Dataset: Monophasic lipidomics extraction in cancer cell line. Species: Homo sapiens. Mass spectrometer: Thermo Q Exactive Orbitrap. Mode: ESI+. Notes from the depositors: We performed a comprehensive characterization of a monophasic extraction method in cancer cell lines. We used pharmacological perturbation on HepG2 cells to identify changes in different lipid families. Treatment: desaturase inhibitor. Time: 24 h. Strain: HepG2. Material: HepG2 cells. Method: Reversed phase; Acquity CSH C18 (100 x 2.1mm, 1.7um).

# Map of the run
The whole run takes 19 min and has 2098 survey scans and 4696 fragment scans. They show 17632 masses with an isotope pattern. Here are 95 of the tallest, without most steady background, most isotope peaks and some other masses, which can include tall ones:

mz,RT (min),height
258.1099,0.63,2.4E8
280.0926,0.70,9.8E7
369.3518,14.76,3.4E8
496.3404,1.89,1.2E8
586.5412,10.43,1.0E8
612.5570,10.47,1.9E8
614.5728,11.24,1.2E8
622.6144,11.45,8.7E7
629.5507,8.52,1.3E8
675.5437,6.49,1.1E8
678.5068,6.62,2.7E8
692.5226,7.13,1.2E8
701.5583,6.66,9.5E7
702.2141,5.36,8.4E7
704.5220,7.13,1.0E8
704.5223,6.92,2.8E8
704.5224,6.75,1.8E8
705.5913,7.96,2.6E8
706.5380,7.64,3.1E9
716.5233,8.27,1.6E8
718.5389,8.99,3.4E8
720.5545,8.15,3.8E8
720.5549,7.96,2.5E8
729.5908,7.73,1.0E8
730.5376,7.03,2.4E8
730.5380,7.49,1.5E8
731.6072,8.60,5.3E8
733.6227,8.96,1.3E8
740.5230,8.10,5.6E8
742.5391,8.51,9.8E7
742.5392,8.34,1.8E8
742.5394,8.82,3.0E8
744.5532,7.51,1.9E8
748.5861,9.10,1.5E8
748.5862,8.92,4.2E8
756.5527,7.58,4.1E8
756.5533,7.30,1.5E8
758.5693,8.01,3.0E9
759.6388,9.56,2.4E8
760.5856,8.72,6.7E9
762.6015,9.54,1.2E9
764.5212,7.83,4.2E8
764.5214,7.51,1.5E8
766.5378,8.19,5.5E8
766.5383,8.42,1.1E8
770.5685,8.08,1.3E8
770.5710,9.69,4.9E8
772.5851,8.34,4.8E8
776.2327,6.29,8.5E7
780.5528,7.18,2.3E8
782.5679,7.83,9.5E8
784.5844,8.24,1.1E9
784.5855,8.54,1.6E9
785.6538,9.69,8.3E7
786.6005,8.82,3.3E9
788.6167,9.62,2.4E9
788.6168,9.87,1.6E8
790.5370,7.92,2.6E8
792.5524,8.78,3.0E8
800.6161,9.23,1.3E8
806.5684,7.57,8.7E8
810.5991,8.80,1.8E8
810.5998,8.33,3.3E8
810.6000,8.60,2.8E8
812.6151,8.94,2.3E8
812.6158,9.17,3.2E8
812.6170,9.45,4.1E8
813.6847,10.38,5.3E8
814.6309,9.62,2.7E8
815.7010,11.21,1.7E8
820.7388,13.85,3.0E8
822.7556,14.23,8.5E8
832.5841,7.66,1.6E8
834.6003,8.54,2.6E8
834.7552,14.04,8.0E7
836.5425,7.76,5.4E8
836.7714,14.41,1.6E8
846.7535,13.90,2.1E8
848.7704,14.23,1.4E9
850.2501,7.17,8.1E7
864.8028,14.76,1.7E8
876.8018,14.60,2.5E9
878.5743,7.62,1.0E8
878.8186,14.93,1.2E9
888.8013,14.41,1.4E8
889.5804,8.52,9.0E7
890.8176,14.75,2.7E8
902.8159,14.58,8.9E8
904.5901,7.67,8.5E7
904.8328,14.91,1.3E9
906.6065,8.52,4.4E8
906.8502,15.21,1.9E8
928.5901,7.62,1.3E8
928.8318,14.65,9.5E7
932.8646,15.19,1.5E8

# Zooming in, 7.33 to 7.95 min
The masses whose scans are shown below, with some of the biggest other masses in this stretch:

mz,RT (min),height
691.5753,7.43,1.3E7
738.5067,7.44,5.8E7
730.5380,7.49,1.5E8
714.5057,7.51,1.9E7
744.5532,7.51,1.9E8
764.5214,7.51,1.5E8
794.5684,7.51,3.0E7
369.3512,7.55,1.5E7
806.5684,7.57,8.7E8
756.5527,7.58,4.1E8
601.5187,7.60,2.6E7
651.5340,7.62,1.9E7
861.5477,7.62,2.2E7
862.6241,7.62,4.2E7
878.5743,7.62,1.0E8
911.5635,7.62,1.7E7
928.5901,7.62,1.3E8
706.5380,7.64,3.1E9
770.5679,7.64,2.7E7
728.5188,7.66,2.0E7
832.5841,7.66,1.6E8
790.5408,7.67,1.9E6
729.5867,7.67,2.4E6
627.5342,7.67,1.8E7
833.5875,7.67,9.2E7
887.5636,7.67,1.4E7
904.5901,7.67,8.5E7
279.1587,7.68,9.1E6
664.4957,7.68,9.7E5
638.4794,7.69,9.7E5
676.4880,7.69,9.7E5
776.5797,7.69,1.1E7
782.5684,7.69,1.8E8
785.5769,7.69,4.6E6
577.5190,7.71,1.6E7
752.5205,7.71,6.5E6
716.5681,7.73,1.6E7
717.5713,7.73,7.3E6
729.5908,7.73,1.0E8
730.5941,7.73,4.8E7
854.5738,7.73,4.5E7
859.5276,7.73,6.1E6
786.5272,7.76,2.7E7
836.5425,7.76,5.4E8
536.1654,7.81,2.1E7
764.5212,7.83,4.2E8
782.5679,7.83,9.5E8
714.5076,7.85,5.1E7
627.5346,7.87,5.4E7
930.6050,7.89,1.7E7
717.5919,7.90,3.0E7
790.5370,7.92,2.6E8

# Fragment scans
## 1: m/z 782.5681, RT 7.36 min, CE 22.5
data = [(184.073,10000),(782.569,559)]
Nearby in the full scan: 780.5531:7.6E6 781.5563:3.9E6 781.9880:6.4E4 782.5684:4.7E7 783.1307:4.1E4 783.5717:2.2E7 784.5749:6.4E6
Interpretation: Likely the lipid PC 36:4 (C44H80NO8P, [M+H]+). (p = 0.74).
Fragment ions: 782.569: C44H81NO8P+ (precursor); 184.073: C5H15NO4P+

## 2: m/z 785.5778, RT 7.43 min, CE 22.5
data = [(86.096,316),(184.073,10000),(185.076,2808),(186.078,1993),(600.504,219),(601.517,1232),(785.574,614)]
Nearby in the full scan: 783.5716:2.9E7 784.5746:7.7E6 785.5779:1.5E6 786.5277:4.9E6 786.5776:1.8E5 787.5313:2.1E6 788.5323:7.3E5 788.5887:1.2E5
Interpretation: Ion formula probably C43H82N2O8P+. Another ion of the same compound would help confirm this. (p = 0.82).
Fragment ions: 785.574: C43H82N2O8P+ (precursor); 184.073: C5H15NO4P+

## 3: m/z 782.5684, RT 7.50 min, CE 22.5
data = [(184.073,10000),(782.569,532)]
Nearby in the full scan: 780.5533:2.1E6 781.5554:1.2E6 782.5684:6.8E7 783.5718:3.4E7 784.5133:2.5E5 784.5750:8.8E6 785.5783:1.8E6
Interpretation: Likely the lipid PC 36:4 (C44H80NO8P, [M+H]+). (p = 0.74).
Fragment ions: 782.569: C44H81NO8P+ (precursor); 184.073: C5H15NO4P+

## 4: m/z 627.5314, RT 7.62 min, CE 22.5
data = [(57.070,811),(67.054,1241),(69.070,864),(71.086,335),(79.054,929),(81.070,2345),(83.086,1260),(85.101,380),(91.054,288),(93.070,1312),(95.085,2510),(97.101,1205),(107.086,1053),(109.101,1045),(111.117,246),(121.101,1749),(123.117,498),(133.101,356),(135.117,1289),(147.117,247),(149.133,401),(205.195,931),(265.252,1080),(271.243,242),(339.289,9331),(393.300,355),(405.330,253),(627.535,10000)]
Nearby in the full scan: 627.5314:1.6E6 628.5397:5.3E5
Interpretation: Likely formula C41H72O5 ([M+H-H2O]+, ion C41H71O4+). (p = 0.97). Likely class: Glycerolipids.
Fragment ions: 627.535: C41H71O4+ (precursor); 339.289: C21H39O3+; 265.252: C18H33O+; 205.195: C15H25+; 149.133: C11H17+; 135.117: C10H15+; 123.117: C9H15+; 121.101: C9H13+; 109.101: C8H13+; 107.086: C8H11+; 97.101: C7H13+; 95.085: C7H11+; 93.070: C7H9+; 85.101: C6H13+; 83.086: C6H11+; 81.070: C6H9+; 79.054: C6H7+; 69.070: C5H9+; 67.054: C5H7+; 57.070: C4H9+

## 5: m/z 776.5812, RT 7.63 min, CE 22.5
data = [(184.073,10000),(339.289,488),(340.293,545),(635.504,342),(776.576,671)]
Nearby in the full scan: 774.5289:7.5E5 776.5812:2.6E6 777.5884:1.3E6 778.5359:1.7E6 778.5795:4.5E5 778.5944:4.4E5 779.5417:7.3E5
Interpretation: Ion formula probably C42H83NO9P+. Another ion of the same compound would help confirm this. (p = 0.78).
Fragment ions: 776.576: C42H83NO9P+ (precursor); 339.289: C21H39O3+; 184.073: C5H15NO4P+

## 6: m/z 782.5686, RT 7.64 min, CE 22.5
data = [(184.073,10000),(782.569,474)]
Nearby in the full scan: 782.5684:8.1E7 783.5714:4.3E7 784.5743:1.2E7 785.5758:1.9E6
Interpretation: Likely the lipid PC 36:4 (C44H80NO8P, [M+H]+). (p = 0.74).
Fragment ions: 782.569: C44H81NO8P+ (precursor); 184.073: C5H15NO4P+

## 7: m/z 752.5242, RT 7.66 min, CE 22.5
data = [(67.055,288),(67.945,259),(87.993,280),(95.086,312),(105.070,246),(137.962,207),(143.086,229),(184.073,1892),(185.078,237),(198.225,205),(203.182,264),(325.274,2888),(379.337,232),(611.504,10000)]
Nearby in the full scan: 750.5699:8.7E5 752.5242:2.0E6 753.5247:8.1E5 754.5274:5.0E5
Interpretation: Composition C42H75NO8P+; not identified further. (p = 1.00). Likely class: Glycerophospholipids.
Fragment ions: 611.504: C40H67O4+; 325.274: C20H37O3+; 184.073: C5H15NO4P+

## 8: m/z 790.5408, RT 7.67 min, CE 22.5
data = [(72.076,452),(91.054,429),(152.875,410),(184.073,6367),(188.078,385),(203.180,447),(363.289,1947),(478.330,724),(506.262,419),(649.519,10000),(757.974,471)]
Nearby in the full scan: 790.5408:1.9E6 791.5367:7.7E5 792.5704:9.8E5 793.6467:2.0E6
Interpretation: Composition C45H77NO8P+; not identified further. (p = 0.99). Likely class: Glycerophospholipids.
Fragment ions: 649.519: C43H69O4+; 363.289: C23H39O3+; 203.180: C15H23+; 184.073: C5H15NO4P+; 91.054: C7H7+

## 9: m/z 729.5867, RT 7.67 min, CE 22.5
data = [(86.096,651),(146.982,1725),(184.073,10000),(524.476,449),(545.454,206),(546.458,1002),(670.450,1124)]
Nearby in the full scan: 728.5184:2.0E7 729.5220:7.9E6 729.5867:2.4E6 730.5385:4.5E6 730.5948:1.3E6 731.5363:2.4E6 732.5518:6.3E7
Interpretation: Likely the lipid SM 36:2;O2 (C41H81N2O6P, [M+H]+). This scan alone may not settle the call. (p = 0.77) The spectrum may be mixed.
Fragment ions: 184.073: C5H15NO4P+; 86.096: C5H12N+

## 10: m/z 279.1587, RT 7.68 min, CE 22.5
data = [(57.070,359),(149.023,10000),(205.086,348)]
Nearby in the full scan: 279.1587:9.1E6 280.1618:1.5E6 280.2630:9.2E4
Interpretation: Likely formula C16H22O4 ([M+H]+, ion C16H23O4+). (p = 0.72). Likely class: Benzene and substituted derivatives.
Fragment ions: 149.023: C8H5O3+
Possible structures for C16H22O4 [M+H]+ (probability): Dibutyl phthalate, CCCCOC(=O)c1ccccc1C(=O)OCCCC, p=44%; Diisobutyl phthalate, CC(C)COC(=O)c1ccccc1C(=O)OCC(C)C, p=9%; Butyl isobutyl phthalate, CCCCOC(=O)c1ccccc1C(=O)OCC(C)C, p=6%; Octyl hydrogen phthalate, CCCCCCCCOC(=O)c1ccccc1C(=O)O, p=5%; something else, p=36%

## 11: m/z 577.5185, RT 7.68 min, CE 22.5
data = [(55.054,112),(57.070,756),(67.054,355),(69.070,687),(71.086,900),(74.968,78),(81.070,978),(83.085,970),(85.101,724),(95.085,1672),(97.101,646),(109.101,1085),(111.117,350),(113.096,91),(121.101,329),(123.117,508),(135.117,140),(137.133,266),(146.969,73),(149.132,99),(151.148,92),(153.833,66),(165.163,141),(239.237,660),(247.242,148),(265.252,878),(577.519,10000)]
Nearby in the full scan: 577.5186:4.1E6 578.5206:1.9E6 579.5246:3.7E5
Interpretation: Composition C37H69O4+; not identified further. (p = 1.00).
Fragment ions: 577.519: C37H69O4+ (precursor); 265.252: C18H33O+; 247.242: C18H31+; 239.237: C16H31O+; 165.163: C12H21+; 151.148: C11H19+; 149.132: C11H17+; 137.133: C10H17+; 135.117: C10H15+; 123.117: C9H15+; 121.101: C9H13+; 113.096: C7H13O+; 111.117: C8H15+; 109.101: C8H13+; 97.101: C7H13+; 95.085: C7H11+; 85.101: C6H13+; 83.085: C6H11+; 81.070: C6H9+; 71.086: C5H11+; 69.070: C5H9+; 67.054: C5H7+; 57.070: C4H9+; 55.054: C4H7+

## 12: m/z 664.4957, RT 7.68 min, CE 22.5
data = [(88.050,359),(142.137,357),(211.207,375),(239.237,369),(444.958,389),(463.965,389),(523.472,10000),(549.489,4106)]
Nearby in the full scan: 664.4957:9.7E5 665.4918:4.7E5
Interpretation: Lipid PE 30:0 (C35H70NO8P, [M+H]+); chains and positions are not fixed. (p = 0.97).
Fragment ions: 523.472: C33H63O4+

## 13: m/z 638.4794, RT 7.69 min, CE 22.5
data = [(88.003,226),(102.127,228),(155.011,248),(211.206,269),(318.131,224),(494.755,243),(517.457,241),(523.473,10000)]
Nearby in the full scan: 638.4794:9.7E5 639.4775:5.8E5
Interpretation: Ion formula probably C33H69NO8P+. This scan alone may not settle the call.

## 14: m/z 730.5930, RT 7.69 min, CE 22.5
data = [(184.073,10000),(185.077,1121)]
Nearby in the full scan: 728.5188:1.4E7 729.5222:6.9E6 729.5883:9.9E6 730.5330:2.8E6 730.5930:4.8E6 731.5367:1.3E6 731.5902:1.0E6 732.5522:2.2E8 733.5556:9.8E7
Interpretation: Lipid SM 36:2;O2 (C41H81N2O6P, [M+H]+); chains and positions are not fixed. The selected precursor is its M+1 isotope peak. (p = 0.93)

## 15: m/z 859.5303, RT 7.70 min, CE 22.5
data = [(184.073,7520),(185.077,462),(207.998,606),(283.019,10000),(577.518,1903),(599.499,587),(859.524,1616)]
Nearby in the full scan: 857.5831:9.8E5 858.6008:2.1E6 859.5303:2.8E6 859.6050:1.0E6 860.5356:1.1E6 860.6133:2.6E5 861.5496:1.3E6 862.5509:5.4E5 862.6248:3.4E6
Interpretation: Likely the lipid PS 40:6 (C46H78NO10P, [M+Na]+). The selected precursor is its M+1 isotope peak. (p = 0.88)

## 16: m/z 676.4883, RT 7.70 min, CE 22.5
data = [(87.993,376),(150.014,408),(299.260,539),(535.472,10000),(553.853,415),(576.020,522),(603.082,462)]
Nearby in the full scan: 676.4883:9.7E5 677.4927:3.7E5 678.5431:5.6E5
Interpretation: phosphatidylethanolamine; PE 31:1; C36H70NO8P; [M+H]+.
Fragment ions: 535.472: C34H63O4+; 299.260: C18H35O3+

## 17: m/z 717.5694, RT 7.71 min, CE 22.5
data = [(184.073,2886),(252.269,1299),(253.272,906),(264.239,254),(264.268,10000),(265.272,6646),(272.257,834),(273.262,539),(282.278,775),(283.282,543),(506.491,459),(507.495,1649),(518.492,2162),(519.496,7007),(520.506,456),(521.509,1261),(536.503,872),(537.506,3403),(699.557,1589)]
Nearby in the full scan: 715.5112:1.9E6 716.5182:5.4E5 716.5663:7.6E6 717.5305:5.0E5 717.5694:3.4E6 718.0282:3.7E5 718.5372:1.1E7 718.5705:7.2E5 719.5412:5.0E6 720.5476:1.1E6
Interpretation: Tentatively the lipid HexCer 34:1;O3 (C40H77NO9, [M+H]+). The selected precursor is its M+1 isotope peak. (p = 0.59)

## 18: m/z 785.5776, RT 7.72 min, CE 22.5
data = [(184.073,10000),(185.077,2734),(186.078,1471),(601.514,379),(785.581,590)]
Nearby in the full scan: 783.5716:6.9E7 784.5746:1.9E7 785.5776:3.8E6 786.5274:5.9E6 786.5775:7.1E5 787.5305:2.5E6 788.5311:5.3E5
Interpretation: Ion formula probably C41H83N2NaO8P+. Another ion of the same compound would help confirm this. (p = 0.86)

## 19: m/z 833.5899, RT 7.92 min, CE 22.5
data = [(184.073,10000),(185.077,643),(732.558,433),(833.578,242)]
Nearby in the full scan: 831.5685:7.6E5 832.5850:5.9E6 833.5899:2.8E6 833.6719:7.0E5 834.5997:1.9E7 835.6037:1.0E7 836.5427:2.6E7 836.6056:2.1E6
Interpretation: Lipid PC 40:7 (C48H82NO8P, [M+H]+); chains and positions are not fixed. The selected precursor is its M+1 isotope peak. (p = 0.93)

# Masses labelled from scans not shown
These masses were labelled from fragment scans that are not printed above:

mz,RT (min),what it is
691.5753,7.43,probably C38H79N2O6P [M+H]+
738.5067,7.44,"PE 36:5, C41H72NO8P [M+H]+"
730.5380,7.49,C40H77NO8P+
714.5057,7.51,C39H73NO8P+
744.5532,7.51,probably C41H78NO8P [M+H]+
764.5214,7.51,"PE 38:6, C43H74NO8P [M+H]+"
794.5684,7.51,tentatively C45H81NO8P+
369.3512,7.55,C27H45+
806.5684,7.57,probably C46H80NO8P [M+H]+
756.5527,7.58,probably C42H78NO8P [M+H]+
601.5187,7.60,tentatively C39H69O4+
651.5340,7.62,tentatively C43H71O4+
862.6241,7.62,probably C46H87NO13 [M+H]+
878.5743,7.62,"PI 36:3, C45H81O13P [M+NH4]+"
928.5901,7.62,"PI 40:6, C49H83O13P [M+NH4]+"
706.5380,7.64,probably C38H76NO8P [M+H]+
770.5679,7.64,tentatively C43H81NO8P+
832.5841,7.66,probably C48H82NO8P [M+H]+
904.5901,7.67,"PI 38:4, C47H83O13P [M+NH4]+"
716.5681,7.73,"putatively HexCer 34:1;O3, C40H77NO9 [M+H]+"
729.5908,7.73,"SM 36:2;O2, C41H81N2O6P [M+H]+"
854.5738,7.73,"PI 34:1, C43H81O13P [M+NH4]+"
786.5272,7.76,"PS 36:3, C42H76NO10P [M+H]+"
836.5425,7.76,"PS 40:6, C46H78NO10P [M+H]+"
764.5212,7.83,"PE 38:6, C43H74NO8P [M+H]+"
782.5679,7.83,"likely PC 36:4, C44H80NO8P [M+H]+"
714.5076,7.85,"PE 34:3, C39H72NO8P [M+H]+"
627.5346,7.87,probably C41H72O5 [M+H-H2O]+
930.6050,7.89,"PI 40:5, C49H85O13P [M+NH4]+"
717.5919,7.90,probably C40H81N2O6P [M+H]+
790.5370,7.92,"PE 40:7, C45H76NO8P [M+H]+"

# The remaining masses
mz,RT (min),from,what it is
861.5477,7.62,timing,probably [M+H]+ of the molecule that gives 878.5743 (PI 36:3)
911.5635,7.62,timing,probably [M+H]+ of the molecule that gives 928.5901 (PI 40:6)
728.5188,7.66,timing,probably [M+Na]+ of the molecule that gives 706.5380 (C38H76NO8P)
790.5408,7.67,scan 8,C45H77NO8P+
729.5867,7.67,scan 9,"likely SM 36:2;O2, C41H81N2O6P [M+H]+ (the spectrum may be mixed)"
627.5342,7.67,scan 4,probably C41H72O5 [M+H-H2O]+
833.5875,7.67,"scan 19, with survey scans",probably an isotope peak of 832.5841
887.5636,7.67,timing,probably [M+H]+ of the molecule that gives 904.5901 (PI 38:4)
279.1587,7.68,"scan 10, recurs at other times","probably C16H22O4 [M+H]+ (perhaps background, or a peak's tail)"
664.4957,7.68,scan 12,"PE 30:0, C35H70NO8P [M+H]+"
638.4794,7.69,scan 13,tentatively C33H69NO8P+
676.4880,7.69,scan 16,"PE 31:1, C36H70NO8P [M+H]+"
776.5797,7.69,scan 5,tentatively C42H83NO9P+
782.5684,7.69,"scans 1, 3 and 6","likely PC 36:4, C44H80NO8P [M+H]+"
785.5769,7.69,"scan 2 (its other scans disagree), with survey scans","probably an isotope peak of 782.5684, and not the ion that its scan alone suggests"
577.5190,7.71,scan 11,C37H69O4+
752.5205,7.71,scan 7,C42H75NO8P+
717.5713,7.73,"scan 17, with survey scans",probably an isotope peak of 716.5681
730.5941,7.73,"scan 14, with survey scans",probably an isotope peak of 729.5908
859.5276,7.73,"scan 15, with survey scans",probably an isotope peak of 858.5232
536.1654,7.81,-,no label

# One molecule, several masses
- At 7.62 min, 2 masses probably come from one molecule, PI 40:6 (C49H83O13P): 928.5901 [M+NH4]+ and 911.5635 [M+H]+.
- At 7.62 min, 2 masses probably come from one molecule, PI 36:3 (C45H81O13P): 878.5743 [M+NH4]+ and 861.5477 [M+H]+.
- At 7.64 min, 2 masses probably come from one molecule, C38H76NO8P: 706.5380 [M+H]+ and 728.5188 [M+Na]+.
- At 7.67 min, 2 masses probably come from one molecule, PI 38:4 (C47H83O13P): 904.5901 [M+NH4]+ and 887.5636 [M+H]+.